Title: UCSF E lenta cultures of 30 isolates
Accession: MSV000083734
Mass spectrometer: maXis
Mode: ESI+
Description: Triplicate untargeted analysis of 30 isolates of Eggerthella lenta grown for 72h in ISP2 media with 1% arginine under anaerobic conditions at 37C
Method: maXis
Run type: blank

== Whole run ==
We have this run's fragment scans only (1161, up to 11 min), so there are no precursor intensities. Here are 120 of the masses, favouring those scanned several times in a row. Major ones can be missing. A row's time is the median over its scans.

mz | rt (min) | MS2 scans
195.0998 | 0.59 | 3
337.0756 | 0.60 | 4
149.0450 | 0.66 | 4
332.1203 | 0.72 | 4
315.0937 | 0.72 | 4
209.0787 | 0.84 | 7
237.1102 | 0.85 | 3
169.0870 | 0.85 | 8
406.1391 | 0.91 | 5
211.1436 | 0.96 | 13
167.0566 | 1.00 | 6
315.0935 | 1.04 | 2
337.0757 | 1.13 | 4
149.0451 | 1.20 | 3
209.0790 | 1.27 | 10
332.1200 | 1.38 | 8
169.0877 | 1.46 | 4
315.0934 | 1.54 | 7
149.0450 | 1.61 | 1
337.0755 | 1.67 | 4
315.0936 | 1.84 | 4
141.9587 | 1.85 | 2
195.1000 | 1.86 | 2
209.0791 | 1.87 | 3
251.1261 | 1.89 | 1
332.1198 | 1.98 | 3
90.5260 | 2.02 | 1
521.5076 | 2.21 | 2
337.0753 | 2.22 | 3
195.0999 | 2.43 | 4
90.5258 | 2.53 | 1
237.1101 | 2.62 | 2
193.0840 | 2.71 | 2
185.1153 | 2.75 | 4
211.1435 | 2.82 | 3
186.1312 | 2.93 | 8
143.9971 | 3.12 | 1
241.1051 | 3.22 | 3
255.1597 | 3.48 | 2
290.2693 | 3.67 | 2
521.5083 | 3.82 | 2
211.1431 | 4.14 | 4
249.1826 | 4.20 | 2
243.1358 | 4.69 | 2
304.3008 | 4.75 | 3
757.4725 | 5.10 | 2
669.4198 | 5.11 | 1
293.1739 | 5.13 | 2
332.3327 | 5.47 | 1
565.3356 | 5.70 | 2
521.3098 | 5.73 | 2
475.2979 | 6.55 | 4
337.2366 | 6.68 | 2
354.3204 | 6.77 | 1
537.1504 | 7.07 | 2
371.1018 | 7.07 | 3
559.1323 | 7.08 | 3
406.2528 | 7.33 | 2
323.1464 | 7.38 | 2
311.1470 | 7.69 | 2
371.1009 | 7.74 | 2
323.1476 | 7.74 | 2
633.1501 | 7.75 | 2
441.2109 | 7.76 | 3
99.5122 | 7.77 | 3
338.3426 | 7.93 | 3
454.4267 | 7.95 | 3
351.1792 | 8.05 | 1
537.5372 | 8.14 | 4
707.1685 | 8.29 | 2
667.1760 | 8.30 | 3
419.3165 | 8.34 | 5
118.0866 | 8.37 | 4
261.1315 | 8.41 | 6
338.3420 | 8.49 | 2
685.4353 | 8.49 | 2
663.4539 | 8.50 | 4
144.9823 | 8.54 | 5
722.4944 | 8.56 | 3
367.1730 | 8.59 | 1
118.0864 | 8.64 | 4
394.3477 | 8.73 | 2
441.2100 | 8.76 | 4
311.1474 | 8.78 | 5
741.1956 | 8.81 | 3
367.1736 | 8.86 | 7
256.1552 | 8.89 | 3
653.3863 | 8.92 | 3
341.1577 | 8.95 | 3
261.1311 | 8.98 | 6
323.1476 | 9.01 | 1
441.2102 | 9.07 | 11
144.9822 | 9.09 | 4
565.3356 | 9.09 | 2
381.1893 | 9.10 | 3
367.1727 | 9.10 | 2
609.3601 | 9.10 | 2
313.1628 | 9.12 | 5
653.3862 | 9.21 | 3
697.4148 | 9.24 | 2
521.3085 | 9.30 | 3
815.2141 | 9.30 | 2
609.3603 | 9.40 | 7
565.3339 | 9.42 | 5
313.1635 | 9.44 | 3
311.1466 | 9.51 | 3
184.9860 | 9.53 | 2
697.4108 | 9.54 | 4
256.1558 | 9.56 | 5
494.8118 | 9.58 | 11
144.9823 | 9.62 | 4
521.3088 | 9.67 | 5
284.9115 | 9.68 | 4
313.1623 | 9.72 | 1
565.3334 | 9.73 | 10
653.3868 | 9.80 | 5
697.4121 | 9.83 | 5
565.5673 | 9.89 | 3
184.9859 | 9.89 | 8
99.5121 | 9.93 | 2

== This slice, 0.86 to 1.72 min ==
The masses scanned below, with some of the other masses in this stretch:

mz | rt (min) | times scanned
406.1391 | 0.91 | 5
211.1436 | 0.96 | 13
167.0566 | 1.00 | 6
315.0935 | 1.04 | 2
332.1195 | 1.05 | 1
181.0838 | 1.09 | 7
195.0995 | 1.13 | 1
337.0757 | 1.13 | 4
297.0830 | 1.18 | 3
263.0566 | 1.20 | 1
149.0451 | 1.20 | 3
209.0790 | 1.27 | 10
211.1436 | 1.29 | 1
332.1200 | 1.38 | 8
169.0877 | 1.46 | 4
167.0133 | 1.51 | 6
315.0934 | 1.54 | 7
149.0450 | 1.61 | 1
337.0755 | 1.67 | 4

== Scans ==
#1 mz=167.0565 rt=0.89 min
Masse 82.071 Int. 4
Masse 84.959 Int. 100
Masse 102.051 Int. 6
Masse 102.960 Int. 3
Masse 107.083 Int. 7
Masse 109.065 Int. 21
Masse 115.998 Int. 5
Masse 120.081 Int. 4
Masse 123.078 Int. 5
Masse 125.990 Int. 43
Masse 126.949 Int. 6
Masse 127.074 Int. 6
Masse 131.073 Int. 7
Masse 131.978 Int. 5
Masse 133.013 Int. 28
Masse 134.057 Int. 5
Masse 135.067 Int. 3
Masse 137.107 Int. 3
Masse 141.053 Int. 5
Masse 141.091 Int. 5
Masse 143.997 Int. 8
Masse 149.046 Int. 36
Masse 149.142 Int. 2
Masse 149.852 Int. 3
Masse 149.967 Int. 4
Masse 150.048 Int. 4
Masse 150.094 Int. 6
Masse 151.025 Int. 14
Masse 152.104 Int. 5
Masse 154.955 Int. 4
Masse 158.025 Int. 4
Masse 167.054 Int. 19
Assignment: Precursor loses H2O to 149.046. Ion formula probably C6H15OS2+. Another ion of the same compound would help confirm this. Some main peaks are unassigned, so the spectrum may be mixed.

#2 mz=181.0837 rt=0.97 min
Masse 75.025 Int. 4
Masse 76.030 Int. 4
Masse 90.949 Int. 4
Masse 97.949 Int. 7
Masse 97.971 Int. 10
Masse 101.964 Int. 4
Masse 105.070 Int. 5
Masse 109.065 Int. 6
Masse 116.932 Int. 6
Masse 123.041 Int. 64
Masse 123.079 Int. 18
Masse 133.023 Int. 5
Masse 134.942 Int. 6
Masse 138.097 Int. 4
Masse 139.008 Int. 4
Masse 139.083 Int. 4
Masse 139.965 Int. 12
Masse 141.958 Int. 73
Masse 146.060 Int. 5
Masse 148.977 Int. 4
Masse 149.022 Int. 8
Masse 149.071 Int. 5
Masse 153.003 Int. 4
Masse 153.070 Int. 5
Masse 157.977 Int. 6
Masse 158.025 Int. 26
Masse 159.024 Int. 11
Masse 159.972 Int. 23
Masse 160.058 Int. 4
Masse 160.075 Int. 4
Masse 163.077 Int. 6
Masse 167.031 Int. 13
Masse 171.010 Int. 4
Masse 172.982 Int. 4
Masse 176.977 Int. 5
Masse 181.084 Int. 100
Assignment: Ion formula probably C8H14NaO3+. The call may need more than this one scan.

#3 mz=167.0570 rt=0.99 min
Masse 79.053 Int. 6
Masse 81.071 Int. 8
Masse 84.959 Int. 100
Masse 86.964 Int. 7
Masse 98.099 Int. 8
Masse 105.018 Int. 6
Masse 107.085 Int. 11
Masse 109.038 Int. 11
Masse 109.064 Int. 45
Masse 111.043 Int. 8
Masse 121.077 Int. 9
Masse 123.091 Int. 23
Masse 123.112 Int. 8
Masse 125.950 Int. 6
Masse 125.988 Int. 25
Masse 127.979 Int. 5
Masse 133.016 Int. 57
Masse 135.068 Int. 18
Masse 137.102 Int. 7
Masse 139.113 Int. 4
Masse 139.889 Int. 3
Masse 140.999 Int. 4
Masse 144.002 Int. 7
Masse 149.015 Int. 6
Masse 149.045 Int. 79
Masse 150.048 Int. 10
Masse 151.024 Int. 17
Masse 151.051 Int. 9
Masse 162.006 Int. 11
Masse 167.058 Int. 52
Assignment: Formula: undetermined. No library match.

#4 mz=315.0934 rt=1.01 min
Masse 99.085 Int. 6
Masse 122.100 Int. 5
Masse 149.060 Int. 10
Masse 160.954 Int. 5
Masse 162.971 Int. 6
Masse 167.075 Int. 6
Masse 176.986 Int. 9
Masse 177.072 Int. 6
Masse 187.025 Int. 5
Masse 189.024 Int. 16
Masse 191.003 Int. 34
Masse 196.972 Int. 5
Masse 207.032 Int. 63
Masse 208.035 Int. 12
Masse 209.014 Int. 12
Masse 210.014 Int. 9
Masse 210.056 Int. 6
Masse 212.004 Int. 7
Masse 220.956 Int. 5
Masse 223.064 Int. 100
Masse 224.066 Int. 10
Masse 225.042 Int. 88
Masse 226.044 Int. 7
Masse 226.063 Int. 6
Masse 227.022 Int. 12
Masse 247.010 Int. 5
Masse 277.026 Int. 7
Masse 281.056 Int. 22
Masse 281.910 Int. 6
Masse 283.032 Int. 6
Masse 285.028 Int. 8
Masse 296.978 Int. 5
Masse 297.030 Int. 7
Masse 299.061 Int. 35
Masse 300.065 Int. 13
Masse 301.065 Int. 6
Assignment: Reads as siloxane background ion.

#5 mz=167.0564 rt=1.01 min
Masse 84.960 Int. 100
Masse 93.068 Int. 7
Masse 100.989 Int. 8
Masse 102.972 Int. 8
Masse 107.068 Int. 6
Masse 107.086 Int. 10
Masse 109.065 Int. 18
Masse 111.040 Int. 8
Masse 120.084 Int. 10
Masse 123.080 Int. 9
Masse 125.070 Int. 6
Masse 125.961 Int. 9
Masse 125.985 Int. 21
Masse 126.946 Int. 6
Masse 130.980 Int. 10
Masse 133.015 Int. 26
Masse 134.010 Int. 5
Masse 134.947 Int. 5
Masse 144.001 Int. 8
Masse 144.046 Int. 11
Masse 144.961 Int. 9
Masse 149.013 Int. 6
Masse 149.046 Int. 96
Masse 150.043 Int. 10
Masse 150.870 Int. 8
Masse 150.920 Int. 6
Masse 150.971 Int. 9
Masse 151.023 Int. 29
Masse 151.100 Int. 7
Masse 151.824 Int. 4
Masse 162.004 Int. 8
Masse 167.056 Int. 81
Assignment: Precursor loses H2O to 149.046. Formula: undetermined. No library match.

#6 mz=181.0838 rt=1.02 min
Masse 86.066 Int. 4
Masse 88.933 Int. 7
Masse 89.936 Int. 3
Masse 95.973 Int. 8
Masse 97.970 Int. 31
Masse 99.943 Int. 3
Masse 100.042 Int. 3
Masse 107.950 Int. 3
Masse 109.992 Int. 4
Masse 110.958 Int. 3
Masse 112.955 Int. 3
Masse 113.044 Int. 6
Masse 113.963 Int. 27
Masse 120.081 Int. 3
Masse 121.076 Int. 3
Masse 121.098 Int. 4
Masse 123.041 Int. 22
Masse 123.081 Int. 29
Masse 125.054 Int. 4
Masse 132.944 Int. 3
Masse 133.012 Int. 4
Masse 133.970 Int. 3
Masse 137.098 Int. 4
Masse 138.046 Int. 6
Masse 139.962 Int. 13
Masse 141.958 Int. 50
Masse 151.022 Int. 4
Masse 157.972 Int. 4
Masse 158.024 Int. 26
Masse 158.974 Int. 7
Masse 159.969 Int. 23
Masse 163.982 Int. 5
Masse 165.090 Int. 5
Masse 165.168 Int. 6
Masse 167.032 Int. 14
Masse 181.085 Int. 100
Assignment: By mass alone: 121.076 C7H9N2+. Formula: undetermined. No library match.

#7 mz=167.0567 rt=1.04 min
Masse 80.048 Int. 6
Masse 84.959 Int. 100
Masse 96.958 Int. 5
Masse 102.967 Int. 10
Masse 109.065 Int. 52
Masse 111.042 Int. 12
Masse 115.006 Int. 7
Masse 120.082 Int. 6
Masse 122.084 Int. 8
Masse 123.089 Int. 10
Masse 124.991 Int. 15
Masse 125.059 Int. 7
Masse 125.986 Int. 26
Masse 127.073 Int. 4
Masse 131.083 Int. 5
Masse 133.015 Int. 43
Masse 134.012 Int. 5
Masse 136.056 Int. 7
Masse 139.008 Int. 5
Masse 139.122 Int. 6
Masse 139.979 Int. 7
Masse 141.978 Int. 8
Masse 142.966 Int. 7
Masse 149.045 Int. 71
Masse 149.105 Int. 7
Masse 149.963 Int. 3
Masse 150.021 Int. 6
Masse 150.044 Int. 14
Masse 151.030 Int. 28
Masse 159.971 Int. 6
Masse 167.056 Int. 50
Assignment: Precursor loses H2O to 149.045. Ion formula probably C6H7N4O2+. The call may need more than this one scan.

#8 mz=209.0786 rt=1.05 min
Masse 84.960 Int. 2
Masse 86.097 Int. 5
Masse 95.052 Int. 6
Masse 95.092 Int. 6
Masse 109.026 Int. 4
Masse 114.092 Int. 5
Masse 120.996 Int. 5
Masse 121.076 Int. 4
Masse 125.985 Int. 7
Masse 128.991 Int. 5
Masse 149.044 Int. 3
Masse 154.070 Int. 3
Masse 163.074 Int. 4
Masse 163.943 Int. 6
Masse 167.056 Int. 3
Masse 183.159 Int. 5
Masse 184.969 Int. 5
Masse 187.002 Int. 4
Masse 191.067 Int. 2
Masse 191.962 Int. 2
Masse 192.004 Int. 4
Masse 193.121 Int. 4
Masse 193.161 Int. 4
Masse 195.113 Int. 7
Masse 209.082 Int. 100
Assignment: Precursor loses H2O to 191.067, CH2O2 to 163.074. Formula: undetermined. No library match.

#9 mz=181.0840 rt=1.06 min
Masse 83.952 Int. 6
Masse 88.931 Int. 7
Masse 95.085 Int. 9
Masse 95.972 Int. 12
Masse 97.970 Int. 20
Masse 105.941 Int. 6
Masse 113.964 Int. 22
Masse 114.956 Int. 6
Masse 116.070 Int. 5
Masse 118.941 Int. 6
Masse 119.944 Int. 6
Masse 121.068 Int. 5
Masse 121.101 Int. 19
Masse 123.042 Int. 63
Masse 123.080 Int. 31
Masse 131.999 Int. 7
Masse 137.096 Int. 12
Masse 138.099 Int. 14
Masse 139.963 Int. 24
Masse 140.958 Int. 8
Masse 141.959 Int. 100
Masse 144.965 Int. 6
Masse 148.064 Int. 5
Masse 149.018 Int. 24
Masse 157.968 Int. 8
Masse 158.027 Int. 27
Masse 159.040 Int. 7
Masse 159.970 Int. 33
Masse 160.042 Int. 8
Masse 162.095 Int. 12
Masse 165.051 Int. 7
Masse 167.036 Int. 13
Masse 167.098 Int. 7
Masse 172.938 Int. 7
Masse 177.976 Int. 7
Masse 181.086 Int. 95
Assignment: By mass alone: 95.085 C7H11+. Formula: undetermined. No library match.

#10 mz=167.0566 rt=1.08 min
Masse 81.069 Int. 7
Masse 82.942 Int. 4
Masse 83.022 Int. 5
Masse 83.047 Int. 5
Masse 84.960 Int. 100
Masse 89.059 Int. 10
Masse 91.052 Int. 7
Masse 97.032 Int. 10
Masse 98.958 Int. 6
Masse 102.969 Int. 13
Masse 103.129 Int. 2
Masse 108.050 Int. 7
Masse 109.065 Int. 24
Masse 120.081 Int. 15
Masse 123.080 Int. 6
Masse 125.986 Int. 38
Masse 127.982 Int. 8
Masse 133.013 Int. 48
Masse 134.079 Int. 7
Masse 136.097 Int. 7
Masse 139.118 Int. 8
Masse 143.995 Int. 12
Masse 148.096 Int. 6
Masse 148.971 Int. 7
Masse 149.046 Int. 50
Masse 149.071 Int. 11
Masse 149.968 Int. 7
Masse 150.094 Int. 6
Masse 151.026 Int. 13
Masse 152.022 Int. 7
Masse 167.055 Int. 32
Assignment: Precursor loses H2O to 149.046. Ion formula probably C6H7N4O2+. The call may need more than this one scan.

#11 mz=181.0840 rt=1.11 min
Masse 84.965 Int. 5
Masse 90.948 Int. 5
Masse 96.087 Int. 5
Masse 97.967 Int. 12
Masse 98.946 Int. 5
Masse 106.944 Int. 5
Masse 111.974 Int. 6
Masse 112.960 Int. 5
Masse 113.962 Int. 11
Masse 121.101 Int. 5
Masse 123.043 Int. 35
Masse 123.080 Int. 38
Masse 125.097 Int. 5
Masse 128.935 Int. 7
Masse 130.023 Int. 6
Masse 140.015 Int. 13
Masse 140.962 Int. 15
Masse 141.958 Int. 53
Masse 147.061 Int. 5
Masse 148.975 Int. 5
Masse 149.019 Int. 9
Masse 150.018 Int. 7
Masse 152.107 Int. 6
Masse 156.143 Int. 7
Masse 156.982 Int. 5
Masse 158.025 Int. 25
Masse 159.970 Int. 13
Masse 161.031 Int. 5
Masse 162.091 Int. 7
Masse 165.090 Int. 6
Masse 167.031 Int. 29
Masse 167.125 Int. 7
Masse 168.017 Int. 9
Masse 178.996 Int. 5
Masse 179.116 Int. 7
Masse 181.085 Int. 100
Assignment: Ion formula probably C8H14NaO3+. The call may need more than this one scan.

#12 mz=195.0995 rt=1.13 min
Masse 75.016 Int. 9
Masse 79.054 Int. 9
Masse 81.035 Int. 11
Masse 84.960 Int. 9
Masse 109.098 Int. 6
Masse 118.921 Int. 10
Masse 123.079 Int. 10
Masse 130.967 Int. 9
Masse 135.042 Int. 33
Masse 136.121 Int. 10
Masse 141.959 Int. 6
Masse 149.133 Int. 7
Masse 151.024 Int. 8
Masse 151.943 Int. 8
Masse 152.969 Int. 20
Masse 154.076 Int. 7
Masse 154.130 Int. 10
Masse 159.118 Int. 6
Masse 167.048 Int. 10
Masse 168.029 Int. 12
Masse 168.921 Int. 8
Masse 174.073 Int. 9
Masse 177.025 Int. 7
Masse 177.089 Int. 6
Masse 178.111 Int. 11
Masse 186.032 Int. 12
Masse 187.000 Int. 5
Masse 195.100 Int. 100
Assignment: Precursor loses H2O to 177.089, C3H2O3 to 109.098. Ion formula probably C9H16NaO3+.

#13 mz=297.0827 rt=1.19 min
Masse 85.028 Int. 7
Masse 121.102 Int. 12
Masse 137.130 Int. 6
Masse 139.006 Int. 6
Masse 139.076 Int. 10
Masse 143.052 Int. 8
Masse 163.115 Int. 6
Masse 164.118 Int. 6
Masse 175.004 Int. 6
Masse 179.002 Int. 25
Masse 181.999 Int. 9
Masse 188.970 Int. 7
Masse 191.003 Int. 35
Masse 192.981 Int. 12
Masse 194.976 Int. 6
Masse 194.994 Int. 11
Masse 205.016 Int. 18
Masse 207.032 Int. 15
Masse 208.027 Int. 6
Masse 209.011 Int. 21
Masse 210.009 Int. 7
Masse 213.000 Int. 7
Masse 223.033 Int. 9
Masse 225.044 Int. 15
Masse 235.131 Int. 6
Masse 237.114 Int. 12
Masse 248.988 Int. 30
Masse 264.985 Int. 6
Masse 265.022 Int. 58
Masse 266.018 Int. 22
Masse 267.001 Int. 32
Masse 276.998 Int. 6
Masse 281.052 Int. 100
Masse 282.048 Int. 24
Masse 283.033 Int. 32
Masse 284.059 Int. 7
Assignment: By mass alone: 85.028 C4H5O2+. Formula: undetermined. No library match.

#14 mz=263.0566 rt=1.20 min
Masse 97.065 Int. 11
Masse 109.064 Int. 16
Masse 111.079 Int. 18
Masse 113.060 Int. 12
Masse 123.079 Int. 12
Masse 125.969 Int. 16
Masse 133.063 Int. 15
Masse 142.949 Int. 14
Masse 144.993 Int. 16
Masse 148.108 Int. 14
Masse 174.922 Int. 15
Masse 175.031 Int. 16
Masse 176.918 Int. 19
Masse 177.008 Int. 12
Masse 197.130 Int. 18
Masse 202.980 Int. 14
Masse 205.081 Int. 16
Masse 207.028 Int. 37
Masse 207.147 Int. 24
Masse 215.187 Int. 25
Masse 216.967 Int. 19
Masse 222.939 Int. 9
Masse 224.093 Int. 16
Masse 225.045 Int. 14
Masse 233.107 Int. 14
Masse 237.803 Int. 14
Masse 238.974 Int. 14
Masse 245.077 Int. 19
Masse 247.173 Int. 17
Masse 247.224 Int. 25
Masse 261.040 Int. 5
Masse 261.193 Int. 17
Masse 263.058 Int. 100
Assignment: By mass alone: 97.065 C6H9O+. Formula: undetermined. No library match.

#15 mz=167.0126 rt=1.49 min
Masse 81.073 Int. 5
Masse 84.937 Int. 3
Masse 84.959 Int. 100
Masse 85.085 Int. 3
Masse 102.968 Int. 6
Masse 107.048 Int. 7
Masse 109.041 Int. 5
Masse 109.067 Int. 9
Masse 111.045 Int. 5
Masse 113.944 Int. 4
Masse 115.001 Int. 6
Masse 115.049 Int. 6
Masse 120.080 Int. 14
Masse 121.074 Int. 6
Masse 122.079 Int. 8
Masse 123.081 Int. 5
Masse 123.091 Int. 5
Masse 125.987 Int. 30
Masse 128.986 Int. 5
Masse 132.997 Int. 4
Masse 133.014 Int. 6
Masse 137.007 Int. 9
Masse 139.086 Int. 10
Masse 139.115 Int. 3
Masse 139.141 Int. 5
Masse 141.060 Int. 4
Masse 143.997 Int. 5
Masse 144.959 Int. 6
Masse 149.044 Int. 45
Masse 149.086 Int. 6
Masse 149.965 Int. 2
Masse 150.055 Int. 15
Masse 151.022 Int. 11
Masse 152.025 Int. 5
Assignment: Formula: undetermined. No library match.

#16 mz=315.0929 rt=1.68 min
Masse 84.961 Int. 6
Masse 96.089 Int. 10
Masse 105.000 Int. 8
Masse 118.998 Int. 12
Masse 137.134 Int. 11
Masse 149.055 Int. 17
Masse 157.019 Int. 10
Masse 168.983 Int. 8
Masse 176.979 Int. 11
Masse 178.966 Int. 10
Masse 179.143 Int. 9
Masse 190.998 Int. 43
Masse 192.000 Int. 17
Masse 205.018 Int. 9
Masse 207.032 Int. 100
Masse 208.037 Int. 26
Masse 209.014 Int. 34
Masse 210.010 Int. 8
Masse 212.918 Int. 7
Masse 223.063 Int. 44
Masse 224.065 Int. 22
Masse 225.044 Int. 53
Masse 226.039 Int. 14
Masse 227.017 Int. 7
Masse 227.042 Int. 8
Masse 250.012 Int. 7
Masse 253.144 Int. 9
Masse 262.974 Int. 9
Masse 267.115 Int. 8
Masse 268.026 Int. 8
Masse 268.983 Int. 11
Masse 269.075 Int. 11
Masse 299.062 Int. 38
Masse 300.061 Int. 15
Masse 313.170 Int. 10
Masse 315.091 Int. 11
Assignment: Reads as siloxane background ion. A better scan would help confirm this.

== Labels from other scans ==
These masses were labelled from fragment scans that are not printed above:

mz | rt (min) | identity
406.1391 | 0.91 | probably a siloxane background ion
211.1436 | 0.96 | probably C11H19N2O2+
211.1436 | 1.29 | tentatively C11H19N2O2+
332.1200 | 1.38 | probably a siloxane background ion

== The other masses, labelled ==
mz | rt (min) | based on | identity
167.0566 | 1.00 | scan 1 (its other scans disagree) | tentatively C6H15OS2+ (the spectrum may be mixed)
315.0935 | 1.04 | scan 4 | probably a siloxane background ion
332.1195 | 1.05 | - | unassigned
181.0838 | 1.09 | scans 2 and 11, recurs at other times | tentatively C8H14NaO3+ (perhaps background, or a peak's tail)
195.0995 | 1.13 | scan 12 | tentatively C9H16NaO3+
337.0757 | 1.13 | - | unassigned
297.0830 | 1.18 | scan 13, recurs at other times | unassigned (perhaps background, or a peak's tail)
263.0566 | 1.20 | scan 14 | unassigned
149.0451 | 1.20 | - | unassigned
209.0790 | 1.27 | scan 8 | unassigned
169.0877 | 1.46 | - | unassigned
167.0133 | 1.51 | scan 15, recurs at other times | unassigned (perhaps background, or a peak's tail)
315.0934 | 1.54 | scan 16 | probably a siloxane background ion
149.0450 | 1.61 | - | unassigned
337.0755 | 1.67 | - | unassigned